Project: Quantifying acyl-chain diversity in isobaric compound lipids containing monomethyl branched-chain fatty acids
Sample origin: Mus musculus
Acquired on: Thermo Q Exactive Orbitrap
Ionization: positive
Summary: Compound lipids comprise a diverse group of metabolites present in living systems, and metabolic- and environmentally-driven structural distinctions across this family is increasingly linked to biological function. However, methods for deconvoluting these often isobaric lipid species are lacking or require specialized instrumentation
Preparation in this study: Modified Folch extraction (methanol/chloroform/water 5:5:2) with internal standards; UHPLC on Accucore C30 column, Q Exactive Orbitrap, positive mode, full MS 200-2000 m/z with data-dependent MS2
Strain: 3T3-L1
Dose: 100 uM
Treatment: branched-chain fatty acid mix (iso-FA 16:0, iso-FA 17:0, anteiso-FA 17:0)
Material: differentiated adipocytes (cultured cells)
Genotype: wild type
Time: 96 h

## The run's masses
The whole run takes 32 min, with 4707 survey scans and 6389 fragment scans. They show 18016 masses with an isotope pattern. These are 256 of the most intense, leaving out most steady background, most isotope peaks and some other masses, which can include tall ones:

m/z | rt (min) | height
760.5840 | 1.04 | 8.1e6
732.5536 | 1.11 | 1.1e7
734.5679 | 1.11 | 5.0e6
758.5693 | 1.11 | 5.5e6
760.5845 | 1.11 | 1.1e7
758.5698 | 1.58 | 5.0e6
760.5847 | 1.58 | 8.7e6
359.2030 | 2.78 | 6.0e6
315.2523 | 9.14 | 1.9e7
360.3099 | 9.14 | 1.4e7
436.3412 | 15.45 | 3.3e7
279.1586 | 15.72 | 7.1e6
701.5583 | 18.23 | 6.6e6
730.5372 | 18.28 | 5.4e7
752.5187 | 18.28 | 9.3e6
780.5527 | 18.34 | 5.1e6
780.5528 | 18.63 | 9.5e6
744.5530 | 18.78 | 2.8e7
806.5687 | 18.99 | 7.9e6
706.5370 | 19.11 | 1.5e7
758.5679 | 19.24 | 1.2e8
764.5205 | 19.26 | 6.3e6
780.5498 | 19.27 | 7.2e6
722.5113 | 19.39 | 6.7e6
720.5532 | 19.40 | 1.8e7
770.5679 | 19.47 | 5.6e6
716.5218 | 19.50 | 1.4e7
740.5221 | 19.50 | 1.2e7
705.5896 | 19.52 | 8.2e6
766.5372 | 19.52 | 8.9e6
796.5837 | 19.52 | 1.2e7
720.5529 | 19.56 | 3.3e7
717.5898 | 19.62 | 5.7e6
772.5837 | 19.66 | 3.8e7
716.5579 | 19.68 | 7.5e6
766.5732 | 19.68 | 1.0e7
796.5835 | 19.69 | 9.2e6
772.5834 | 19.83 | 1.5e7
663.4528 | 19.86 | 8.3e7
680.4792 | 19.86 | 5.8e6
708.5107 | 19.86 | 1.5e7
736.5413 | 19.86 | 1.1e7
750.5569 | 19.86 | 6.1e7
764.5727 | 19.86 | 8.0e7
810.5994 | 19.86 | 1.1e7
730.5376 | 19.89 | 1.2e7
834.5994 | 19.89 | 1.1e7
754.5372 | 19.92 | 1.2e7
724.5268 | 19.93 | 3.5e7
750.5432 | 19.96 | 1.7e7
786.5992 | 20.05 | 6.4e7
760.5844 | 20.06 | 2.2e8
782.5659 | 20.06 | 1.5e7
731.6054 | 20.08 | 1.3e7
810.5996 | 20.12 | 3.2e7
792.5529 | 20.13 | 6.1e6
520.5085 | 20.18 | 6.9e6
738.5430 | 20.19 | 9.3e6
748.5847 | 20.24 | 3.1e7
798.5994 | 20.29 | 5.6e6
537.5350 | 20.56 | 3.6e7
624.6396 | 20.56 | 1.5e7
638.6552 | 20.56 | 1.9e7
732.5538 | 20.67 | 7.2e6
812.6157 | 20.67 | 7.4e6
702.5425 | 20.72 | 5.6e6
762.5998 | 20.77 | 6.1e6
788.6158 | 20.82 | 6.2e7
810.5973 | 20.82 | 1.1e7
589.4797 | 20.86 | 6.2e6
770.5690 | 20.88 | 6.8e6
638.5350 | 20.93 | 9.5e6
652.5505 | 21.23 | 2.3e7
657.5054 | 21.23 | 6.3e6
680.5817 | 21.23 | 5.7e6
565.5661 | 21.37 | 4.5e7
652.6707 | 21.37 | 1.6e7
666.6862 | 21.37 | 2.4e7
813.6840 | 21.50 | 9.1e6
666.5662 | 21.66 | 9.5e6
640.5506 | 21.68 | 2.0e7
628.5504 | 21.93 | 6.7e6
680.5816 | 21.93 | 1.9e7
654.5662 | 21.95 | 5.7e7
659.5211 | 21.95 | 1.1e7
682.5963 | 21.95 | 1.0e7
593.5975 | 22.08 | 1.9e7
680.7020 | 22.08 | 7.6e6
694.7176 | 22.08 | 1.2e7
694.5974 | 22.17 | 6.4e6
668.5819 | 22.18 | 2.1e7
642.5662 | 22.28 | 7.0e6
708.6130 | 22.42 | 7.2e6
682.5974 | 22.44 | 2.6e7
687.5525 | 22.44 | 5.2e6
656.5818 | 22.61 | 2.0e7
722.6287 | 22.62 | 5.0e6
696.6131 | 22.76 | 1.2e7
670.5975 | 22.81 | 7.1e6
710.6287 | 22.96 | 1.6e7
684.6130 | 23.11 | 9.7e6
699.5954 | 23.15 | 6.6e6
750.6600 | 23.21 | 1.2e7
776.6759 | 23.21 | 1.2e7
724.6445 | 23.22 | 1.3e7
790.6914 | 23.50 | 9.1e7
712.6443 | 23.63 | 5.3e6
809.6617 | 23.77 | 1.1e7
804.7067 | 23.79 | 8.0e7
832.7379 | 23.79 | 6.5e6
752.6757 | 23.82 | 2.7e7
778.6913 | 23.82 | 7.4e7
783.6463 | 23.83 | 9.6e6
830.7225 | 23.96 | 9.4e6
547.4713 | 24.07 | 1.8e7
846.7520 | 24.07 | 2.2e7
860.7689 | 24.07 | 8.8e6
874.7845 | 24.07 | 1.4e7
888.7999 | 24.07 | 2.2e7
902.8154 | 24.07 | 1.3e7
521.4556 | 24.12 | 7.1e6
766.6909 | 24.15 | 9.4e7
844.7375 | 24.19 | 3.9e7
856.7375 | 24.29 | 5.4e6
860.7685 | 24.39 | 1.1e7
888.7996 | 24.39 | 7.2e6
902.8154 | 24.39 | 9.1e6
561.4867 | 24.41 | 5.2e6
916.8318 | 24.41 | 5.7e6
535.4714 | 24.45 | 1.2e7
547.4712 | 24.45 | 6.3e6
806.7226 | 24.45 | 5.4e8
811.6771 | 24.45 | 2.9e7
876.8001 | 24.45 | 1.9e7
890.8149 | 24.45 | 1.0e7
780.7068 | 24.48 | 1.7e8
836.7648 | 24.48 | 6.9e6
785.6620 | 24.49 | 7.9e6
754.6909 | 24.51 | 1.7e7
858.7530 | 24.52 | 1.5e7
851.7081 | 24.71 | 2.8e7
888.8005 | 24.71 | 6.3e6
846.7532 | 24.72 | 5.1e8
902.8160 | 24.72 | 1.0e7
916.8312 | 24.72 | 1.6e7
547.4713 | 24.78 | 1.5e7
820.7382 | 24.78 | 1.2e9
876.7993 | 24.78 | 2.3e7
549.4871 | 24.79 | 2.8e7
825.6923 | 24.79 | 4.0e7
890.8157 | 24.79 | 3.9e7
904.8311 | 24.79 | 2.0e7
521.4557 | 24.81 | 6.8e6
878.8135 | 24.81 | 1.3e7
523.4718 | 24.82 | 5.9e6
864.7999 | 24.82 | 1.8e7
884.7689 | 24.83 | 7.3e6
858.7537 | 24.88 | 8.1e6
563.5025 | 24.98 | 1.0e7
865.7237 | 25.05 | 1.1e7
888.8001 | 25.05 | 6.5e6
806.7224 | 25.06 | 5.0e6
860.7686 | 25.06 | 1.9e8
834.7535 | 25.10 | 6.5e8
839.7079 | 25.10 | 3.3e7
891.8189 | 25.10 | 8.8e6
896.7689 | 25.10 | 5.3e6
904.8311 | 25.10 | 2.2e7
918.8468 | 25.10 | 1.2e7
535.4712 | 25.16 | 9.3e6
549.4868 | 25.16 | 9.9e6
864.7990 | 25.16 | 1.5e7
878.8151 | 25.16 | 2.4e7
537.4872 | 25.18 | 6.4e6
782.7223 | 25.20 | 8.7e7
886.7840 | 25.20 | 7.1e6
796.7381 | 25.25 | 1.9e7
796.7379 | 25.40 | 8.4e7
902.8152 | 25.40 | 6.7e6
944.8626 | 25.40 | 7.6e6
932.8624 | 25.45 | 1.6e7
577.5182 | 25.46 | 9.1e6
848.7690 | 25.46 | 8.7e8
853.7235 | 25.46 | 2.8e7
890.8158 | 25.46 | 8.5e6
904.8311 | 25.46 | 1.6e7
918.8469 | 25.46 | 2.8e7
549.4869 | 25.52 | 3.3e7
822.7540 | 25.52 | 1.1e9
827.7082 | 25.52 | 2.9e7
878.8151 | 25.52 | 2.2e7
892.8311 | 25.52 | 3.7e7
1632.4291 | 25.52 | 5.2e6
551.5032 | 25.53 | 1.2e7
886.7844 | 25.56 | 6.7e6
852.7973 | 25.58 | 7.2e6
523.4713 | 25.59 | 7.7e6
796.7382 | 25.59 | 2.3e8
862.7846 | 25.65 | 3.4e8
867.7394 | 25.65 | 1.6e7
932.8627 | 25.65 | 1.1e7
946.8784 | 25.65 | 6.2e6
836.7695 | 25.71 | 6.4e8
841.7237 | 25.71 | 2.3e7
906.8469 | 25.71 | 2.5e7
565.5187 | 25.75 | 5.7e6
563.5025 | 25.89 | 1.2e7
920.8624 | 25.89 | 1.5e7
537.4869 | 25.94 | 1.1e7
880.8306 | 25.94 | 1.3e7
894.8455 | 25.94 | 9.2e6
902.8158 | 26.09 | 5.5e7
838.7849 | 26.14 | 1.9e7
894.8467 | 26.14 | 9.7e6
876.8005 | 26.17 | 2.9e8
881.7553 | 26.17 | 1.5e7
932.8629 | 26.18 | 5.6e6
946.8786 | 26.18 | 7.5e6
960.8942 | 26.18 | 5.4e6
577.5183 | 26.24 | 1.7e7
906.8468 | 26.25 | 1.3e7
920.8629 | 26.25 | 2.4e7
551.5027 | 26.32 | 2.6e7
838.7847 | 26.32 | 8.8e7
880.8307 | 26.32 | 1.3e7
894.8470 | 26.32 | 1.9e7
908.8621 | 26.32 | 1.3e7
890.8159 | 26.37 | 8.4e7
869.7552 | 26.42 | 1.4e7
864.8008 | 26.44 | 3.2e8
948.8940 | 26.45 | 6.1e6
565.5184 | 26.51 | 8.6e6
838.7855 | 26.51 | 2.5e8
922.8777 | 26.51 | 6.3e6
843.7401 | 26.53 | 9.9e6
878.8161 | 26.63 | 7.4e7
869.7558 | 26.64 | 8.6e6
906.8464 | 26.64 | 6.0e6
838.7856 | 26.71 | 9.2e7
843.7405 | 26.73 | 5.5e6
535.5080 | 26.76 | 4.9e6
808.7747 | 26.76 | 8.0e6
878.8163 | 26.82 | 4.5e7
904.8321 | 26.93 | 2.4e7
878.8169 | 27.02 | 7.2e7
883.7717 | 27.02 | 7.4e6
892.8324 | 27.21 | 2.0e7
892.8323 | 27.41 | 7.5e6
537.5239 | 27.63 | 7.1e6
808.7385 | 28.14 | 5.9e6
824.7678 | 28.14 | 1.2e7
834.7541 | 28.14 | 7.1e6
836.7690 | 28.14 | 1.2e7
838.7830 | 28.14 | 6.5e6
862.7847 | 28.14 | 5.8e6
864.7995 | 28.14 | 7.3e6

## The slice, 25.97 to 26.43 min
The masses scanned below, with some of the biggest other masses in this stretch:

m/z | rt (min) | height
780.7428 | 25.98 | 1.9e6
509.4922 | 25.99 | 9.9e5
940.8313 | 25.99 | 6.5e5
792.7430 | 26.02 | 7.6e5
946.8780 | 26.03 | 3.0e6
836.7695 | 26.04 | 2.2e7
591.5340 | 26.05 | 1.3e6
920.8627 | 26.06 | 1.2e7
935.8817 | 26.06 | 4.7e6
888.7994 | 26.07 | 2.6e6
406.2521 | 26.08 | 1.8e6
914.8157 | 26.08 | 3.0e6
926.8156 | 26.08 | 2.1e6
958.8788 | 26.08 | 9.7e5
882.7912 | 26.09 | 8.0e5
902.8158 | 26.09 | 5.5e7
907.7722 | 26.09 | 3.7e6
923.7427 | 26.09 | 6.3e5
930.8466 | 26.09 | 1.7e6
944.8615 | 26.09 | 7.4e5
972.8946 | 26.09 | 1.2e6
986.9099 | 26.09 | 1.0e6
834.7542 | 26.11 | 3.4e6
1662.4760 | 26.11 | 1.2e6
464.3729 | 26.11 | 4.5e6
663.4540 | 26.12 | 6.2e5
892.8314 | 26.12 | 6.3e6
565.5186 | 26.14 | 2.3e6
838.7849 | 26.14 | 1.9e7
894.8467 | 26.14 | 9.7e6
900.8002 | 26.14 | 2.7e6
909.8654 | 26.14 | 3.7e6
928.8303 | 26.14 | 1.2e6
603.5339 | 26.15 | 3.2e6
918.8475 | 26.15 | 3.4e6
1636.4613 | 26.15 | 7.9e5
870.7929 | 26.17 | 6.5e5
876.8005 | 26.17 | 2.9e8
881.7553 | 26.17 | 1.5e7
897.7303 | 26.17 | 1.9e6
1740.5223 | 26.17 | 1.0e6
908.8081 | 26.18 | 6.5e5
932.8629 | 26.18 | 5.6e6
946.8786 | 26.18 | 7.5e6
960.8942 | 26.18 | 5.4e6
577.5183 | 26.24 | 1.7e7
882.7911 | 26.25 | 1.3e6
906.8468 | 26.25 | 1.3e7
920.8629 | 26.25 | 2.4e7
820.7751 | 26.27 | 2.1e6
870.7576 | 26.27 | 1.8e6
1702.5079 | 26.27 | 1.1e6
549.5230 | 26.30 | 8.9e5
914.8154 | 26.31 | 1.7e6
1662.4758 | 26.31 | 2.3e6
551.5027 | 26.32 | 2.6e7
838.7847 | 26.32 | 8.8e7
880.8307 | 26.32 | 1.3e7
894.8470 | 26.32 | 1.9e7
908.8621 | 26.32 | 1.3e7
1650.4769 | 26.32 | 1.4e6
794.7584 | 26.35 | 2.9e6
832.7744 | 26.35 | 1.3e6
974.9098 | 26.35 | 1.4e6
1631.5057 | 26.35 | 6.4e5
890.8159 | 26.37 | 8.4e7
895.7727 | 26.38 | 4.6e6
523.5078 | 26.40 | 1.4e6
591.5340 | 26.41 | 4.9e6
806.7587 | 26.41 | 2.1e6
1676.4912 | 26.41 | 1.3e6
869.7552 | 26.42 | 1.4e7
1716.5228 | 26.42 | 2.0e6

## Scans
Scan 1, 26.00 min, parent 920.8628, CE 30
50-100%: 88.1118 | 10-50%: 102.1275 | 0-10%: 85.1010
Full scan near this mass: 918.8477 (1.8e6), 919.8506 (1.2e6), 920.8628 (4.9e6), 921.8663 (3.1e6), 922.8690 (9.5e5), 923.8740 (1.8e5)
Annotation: Best ion formula, uncertain: C58H114NO6+.

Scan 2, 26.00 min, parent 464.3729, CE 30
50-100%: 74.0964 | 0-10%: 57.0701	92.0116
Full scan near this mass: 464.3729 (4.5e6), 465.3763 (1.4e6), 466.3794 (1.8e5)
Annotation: Best ion formula, uncertain: C28H50NO4+.
Peak assignments:
74.0964: C4H12N+

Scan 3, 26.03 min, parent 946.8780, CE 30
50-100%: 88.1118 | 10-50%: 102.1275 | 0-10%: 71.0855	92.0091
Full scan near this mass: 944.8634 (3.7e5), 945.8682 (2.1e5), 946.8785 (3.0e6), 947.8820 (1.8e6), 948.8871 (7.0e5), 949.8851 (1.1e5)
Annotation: Best ion formula, uncertain: C60H116NO6+.

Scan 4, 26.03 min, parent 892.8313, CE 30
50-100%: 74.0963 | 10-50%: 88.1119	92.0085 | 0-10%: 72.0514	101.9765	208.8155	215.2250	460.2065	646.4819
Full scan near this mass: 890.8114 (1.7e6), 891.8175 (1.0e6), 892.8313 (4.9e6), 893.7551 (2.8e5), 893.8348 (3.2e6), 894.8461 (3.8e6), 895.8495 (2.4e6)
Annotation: Best ion formula, uncertain: C56H110NO6+.

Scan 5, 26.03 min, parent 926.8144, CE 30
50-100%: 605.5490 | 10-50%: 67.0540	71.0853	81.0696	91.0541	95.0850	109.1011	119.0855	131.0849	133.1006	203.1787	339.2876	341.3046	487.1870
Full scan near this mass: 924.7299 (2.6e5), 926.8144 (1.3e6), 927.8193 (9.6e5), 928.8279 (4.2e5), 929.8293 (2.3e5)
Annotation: Likely formula C59H104O6 ([M+NH4]+, ion C59H108NO6+).
Peak assignments:
605.5490: C39H73O4+
341.3046: C21H41O3+
339.2876: C21H39O3+
203.1787: C15H23+
133.1006: C10H13+
131.0849: C10H11+
119.0855: C9H11+
109.1011: C8H13+
95.0850: C7H11+
91.0541: C7H7+
81.0696: C6H9+
71.0853: C5H11+
67.0540: C5H7+

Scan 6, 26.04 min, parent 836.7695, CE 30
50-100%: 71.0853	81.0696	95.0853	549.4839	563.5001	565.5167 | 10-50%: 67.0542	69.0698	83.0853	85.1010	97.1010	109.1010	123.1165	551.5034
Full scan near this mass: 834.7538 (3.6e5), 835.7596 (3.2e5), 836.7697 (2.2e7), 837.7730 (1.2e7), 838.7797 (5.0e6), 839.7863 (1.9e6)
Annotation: [M+NH4]+ of TG 49:1, C52H98O6 (rule-based lipid annotation). Sum composition; the individual chains are not resolved.
Peak assignments:
565.5167: C36H69O4+
551.5034: C35H67O4+
123.1165: C9H15+
109.1010: C8H13+
97.1010: C7H13+
95.0853: C7H11+
85.1010: C6H13+
83.0853: C6H11+
81.0696: C6H9+
71.0853: C5H11+
69.0698: C5H9+
67.0542: C5H7+

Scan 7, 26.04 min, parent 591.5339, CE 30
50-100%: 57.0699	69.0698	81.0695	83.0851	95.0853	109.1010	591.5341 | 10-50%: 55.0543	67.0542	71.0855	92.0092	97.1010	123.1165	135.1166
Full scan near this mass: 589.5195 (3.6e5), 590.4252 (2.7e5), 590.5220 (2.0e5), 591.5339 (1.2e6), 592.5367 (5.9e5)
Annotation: Ion formula C38H71O4+; adduct and structure open.
Peak assignments:
591.5341: C38H71O4+ precursor
135.1166: C10H15+
123.1165: C9H15+
109.1010: C8H13+
97.1010: C7H13+
95.0853: C7H11+
83.0851: C6H11+
81.0695: C6H9+
71.0855: C5H11+
69.0698: C5H9+
67.0542: C5H7+
57.0699: C4H9+
55.0543: C4H7+

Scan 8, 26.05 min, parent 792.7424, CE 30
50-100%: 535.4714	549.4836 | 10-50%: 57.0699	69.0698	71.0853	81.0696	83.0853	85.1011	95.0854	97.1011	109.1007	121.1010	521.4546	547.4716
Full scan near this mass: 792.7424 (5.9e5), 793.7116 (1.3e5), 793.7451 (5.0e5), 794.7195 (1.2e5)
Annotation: Best ion formula, uncertain: C50H98NO5+.
Peak assignments:
535.4714: C34H63O4+
521.4546: C33H61O4+
121.1010: C9H13+
109.1007: C8H13+
97.1011: C7H13+
95.0854: C7H11+
85.1011: C6H13+
83.0853: C6H11+
81.0696: C6H9+
71.0853: C5H11+
69.0698: C5H9+
57.0699: C4H9+

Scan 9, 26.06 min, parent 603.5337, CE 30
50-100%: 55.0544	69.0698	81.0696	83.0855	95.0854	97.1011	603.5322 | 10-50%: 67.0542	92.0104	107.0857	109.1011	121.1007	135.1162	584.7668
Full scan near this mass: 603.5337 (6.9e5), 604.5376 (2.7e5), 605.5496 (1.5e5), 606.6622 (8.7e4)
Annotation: Ion formula C39H71O4+; adduct and structure open.
Peak assignments:
603.5322: C39H71O4+ precursor
135.1162: C10H15+
121.1007: C9H13+
109.1011: C8H13+
107.0857: C8H11+
97.1011: C7H13+
95.0854: C7H11+
83.0855: C6H11+
81.0696: C6H9+
69.0698: C5H9+
67.0542: C5H7+
55.0544: C4H7+

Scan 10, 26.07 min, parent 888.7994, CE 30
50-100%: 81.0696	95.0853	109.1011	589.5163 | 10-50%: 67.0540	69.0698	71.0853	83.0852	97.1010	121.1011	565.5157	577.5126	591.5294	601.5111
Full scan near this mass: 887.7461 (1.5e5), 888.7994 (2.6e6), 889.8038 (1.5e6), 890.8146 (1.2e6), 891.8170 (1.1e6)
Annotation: Lipid: TG 53:3 (C56H102O6, [M+NH4]+).
Peak assignments:
589.5163: C38H69O4+
121.1011: C9H13+
109.1011: C8H13+
97.1010: C7H13+
95.0853: C7H11+
83.0852: C6H11+
81.0696: C6H9+
71.0853: C5H11+
69.0698: C5H9+
67.0540: C5H7+

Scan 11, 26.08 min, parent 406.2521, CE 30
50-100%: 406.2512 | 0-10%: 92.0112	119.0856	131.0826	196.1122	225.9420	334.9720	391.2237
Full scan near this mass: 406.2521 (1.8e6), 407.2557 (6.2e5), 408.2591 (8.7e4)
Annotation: Ion formula C30H32N+; adduct and structure open. This scan alone may not settle the call.

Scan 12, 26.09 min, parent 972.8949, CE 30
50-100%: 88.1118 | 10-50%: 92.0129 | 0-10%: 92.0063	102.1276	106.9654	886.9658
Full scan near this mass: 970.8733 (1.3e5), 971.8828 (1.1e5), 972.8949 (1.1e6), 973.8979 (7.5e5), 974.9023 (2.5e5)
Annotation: Best ion formula, uncertain: C62H118NO6+.

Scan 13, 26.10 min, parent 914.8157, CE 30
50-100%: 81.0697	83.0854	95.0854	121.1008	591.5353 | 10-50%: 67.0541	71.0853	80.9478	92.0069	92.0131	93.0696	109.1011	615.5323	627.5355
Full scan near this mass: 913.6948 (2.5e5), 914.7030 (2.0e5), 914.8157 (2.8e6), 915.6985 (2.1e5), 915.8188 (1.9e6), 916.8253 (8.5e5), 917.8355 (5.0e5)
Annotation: Ion formula C58H108NO6+; adduct and structure open. Class: Glycerolipids.
Peak assignments:
615.5323: C40H71O4+
121.1008: C9H13+
109.1011: C8H13+
95.0854: C7H11+
93.0696: C7H9+
83.0854: C6H11+
81.0697: C6H9+
71.0853: C5H11+
67.0541: C5H7+

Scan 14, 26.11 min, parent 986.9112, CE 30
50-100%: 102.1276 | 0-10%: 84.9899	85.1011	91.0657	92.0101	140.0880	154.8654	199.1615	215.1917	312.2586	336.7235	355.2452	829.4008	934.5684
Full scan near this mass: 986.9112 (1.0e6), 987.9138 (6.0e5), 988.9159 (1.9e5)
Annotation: Best ion formula, uncertain: C63H120NO6+. This scan alone may not settle the call.
Peak assignments:
85.1011: C6H13+

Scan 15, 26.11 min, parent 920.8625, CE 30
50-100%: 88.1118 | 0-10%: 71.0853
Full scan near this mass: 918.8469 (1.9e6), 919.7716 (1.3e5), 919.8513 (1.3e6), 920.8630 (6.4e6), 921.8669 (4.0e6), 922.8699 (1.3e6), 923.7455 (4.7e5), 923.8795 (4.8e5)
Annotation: Ion formula C58H114NO6+; adduct and structure open.

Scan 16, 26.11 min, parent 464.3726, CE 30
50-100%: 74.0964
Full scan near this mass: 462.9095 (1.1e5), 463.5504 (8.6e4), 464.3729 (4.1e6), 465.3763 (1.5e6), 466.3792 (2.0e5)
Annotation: Best ion formula, uncertain: C28H50NO4+.
Peak assignments:
74.0964: C4H12N+

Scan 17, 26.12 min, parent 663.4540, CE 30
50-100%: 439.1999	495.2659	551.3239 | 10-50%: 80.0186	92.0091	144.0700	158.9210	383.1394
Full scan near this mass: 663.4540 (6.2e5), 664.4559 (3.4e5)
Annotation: Ion formula C42H64O4P+; adduct and structure open. This scan alone may not settle the call.

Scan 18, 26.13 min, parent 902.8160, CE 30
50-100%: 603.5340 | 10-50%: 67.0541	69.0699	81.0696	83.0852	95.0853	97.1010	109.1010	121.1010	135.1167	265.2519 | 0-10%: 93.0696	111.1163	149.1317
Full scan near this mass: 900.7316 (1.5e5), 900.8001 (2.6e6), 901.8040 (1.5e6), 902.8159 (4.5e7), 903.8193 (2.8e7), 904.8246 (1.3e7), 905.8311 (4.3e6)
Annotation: [M+NH4]+ of TG 54:3, C57H104O6 (rule-based lipid annotation). Only the total of carbons and double bonds is known.
Peak assignments:
603.5340: C39H71O4+
265.2519: C18H33O+
149.1317: C11H17+
135.1167: C10H15+
121.1010: C9H13+
111.1163: C8H15+
109.1010: C8H13+
97.1010: C7H13+
95.0853: C7H11+
93.0696: C7H9+
83.0852: C6H11+
81.0696: C6H9+
69.0699: C5H9+
67.0541: C5H7+

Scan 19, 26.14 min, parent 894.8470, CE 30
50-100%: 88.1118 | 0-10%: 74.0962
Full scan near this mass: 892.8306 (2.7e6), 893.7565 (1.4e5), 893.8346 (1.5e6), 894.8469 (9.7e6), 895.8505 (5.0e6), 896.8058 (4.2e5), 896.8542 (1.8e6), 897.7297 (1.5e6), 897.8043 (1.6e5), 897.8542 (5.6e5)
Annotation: Best ion formula, uncertain: C56H112NO6+.

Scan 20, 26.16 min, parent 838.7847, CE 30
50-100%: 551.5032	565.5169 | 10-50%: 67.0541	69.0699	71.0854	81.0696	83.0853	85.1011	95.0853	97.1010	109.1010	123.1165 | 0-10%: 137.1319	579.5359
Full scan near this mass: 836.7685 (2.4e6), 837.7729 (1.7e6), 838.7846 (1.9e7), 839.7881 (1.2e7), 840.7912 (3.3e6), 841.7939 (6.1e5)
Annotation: [M+NH4]+ of TG 49:0, C52H100O6 (rule-based lipid annotation).
Peak assignments:
565.5169: C36H69O4+
551.5032: C35H67O4+
137.1319: C10H17+
123.1165: C9H15+
109.1010: C8H13+
97.1010: C7H13+
95.0853: C7H11+
85.1011: C6H13+
83.0853: C6H11+
81.0696: C6H9+
71.0854: C5H11+
69.0699: C5H9+
67.0541: C5H7+

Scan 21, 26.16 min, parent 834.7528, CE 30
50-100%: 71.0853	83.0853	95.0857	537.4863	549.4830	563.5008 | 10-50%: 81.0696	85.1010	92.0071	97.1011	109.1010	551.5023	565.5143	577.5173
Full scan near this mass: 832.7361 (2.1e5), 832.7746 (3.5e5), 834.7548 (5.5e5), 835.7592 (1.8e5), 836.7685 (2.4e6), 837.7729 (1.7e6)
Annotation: Ion formula C52H100NO6+; adduct and structure open. This scan alone may not settle the call.
Peak assignments:
577.5173: C37H69O4+
563.5008: C36H67O4+
551.5023: C35H67O4+
537.4863: C34H65O4+
109.1010: C8H13+
97.1011: C7H13+
95.0857: C7H11+
85.1010: C6H13+
83.0853: C6H11+
81.0696: C6H9+
71.0853: C5H11+

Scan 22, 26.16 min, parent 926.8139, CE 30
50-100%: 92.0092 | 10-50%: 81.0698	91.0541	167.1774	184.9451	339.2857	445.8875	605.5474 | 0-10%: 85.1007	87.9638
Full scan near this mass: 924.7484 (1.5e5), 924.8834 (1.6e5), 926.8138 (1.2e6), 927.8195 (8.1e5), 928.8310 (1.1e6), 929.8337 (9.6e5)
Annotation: Likely formula C59H104O6 ([M+NH4]+, ion C59H108NO6+). This scan alone may not settle the call.
Peak assignments:
605.5474: C39H73O4+
91.0541: C7H7+
85.1007: C6H13+
81.0698: C6H9+

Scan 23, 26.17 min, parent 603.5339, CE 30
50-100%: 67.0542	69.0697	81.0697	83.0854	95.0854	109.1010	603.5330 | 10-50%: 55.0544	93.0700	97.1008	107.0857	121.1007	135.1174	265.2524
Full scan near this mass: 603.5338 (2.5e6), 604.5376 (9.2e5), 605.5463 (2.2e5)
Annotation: Ion formula C39H71O4+; adduct and structure open.
Peak assignments:
603.5330: C39H71O4+ precursor
265.2524: C18H33O+
135.1174: C10H15+
121.1007: C9H13+
109.1010: C8H13+
107.0857: C8H11+
97.1008: C7H13+
95.0854: C7H11+
93.0700: C7H9+
83.0854: C6H11+
81.0697: C6H9+
69.0697: C5H9+
67.0542: C5H7+
55.0544: C4H7+

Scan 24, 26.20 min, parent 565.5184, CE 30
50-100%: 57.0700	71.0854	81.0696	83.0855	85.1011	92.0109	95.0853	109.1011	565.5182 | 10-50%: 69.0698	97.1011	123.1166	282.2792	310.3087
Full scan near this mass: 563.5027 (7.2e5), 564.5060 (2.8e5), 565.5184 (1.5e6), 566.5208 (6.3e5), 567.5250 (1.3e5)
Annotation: Elutes with scan 20, which has this ion among its fragments, so it may be a piece broken off in the ion source. From this scan alone: Best ion formula, uncertain: C36H69O4+.
Peak assignments:
565.5182: C36H69O4+ precursor
123.1166: C9H15+
109.1011: C8H13+
97.1011: C7H13+
95.0853: C7H11+
85.1011: C6H13+
83.0855: C6H11+
81.0696: C6H9+
71.0854: C5H11+
69.0698: C5H9+
57.0700: C4H9+

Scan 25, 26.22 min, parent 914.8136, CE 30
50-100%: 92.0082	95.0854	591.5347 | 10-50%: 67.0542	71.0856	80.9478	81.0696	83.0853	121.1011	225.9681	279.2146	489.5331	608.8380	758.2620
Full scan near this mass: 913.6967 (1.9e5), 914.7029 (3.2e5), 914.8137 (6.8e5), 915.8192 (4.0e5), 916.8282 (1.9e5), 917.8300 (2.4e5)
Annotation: Ion formula C58H108NO6+; adduct and structure open. This scan alone may not settle the call.

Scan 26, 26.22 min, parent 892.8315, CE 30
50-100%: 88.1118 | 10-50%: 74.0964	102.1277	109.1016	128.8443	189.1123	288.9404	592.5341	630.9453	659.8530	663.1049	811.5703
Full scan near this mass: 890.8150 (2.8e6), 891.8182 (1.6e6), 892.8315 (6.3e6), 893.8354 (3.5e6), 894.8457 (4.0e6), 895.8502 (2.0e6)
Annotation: Ion formula C56H110NO6+; adduct and structure open. Class: Glycerolipids.
Peak assignments:
189.1123: C9H17O4+
109.1016: C8H13+

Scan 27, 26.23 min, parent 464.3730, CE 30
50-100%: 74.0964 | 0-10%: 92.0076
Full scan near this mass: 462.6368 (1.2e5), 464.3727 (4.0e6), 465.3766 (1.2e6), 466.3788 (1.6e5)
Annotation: Best ion formula, uncertain: C28H50NO4+.
Peak assignments:
74.0964: C4H12N+

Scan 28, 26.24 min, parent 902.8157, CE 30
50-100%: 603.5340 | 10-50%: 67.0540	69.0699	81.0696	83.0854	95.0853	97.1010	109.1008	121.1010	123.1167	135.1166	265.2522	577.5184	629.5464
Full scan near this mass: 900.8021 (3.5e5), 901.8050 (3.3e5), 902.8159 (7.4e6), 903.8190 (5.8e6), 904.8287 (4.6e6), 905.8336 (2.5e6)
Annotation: [M+NH4]+ of TG 54:3, C57H104O6 (rule-based lipid annotation).
Peak assignments:
603.5340: C39H71O4+
577.5184: C37H69O4+
265.2522: C18H33O+
135.1166: C10H15+
123.1167: C9H15+
121.1010: C9H13+
109.1008: C8H13+
97.1010: C7H13+
95.0853: C7H11+
83.0854: C6H11+
81.0696: C6H9+
69.0699: C5H9+
67.0540: C5H7+

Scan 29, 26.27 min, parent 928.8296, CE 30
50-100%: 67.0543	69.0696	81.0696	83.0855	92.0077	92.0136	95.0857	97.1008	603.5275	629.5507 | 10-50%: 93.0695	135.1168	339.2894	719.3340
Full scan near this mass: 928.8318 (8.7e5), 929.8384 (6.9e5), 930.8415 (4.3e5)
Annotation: Ion formula C59H110NO6+; adduct and structure open. This scan alone may not settle the call.
Peak assignments:
629.5507: C41H73O4+
339.2894: C21H39O3+
135.1168: C10H15+
97.1008: C7H13+
95.0857: C7H11+
93.0695: C7H9+
83.0855: C6H11+
81.0696: C6H9+
69.0696: C5H9+
67.0543: C5H7+

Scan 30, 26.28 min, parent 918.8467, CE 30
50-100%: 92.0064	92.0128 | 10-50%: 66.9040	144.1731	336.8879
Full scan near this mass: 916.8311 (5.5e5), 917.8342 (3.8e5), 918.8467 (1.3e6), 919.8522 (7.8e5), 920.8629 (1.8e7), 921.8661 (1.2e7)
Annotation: Best ion formula, uncertain: C58H112NO6+. Much of the strong signal is not assigned to this ion.

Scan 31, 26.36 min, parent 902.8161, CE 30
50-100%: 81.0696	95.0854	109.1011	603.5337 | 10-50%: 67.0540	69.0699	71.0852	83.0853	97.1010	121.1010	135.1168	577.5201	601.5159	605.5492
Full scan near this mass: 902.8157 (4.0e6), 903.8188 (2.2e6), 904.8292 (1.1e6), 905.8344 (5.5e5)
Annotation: Likely formula C57H104O6 ([M+NH4]+, ion C57H108NO6+).
Peak assignments:
605.5492: C39H73O4+
603.5337: C39H71O4+
601.5159: C39H69O4+
135.1168: C10H15+
121.1010: C9H13+
109.1011: C8H13+
97.1010: C7H13+
95.0854: C7H11+
83.0853: C6H11+
81.0696: C6H9+
71.0852: C5H11+
69.0699: C5H9+
67.0540: C5H7+

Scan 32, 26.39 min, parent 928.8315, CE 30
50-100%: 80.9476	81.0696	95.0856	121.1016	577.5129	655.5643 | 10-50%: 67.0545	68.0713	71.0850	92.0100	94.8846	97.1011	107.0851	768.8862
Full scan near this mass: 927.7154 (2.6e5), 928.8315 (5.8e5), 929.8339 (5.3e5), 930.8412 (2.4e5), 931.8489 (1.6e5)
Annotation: Likely formula C59H106O6 ([M+NH4]+, ion C59H110NO6+).
Peak assignments:
655.5643: C43H75O4+
121.1016: C9H13+
107.0851: C8H11+
97.1011: C7H13+
95.0856: C7H11+
81.0696: C6H9+
71.0850: C5H11+
67.0545: C5H7+

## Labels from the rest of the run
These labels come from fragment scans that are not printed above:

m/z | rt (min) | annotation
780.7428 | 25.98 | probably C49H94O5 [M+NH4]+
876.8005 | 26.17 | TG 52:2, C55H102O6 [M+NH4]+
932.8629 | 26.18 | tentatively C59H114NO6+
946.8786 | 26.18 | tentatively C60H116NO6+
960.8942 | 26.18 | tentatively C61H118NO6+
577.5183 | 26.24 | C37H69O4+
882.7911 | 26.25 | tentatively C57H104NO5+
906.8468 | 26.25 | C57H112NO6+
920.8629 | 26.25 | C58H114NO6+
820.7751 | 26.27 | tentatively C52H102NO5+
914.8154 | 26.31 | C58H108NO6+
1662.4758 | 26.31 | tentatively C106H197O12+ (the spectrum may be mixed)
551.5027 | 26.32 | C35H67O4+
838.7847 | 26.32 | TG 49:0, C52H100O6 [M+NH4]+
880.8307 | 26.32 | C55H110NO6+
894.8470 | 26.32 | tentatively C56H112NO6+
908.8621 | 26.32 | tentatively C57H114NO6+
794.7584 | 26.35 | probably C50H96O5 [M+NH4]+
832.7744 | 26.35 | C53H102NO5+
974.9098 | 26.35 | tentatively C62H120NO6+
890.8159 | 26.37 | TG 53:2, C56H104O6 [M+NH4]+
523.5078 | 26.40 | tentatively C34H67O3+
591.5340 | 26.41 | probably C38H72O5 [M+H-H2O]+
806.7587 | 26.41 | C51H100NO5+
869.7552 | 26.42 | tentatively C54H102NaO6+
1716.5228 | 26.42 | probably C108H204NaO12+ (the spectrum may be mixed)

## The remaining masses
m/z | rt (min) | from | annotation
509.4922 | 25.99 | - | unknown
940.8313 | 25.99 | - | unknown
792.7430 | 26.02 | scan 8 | tentatively C50H98NO5+
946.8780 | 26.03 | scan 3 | tentatively C60H116NO6+
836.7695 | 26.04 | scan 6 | TG 49:1, C52H98O6 [M+NH4]+
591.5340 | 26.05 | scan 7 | C38H71O4+
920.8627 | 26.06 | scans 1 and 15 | tentatively C58H114NO6+
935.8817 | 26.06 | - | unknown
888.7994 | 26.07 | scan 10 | TG 53:3, C56H102O6 [M+NH4]+
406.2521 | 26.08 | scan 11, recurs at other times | probably C30H32N+ (perhaps background, or a peak's tail)
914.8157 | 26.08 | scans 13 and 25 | C58H108NO6+
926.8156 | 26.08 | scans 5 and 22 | probably C59H104O6 [M+NH4]+
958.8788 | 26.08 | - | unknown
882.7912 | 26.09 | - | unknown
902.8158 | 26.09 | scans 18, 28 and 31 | TG 54:3, C57H104O6 [M+NH4]+
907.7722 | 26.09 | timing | probably [M+Na]+ of the molecule that gives 902.8158 (TG 54:3)
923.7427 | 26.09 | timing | probably [M+K]+ of the molecule that gives 902.8158 (TG 54:3)
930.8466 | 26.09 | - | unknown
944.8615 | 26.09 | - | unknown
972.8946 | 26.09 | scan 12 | tentatively C62H118NO6+
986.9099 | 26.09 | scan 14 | tentatively C63H120NO6+
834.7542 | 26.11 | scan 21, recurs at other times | probably C52H100NO6+ (perhaps background, or a peak's tail)
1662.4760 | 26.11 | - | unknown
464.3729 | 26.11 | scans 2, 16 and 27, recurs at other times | tentatively C28H50NO4+ (perhaps background, or a peak's tail)
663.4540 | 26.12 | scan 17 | probably C42H64O4P+
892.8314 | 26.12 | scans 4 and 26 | tentatively C56H110NO6+
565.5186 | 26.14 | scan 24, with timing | C36H69O4+, probably an in-source fragment of the molecule that gives 838.7849 (TG 49:0)
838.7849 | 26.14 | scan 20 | TG 49:0, C52H100O6 [M+NH4]+
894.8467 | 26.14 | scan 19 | tentatively C56H112NO6+
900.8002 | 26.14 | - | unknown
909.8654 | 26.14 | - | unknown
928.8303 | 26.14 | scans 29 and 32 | probably C59H106O6 [M+NH4]+
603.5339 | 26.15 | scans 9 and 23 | C39H71O4+
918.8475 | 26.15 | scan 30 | tentatively C58H112NO6+ (the spectrum may be mixed)
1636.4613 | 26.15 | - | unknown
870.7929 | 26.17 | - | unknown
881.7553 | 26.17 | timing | probably [M+Na]+ of the molecule that gives 876.8005 (TG 52:2)
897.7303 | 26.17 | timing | probably [M+K]+ of the molecule that gives 876.8005 (TG 52:2)
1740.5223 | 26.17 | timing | probably [2M+Na]+ of the molecule that gives 876.8005 (TG 52:2)
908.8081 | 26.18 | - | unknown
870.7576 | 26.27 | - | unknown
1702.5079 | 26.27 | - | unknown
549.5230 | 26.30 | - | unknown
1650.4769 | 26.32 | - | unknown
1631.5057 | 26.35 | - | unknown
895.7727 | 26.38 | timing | probably [M+Na]+ of the molecule that gives 890.8159 (TG 53:2)
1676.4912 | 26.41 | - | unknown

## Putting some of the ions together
- At 26.09 min, 3 masses probably come from one molecule, TG 54:3 (C57H104O6): 902.8158 [M+NH4]+, 907.7722 [M+Na]+ and 923.7427 [M+K]+.
- At 26.14 min, 2 masses probably come from one molecule, TG 49:0 (C52H100O6): 838.7849 [M+NH4]+ and 565.5186 fragment.
- At 26.17 min, 4 masses probably come from one molecule, TG 52:2 (C55H102O6): 876.8005 [M+NH4]+, 881.7553 [M+Na]+, 897.7303 [M+K]+ and 1740.5223 [2M+Na]+.
- At 26.37 min, 2 masses probably come from one molecule, TG 53:2 (C56H104O6): 890.8159 [M+NH4]+ and 895.7727 [M+Na]+.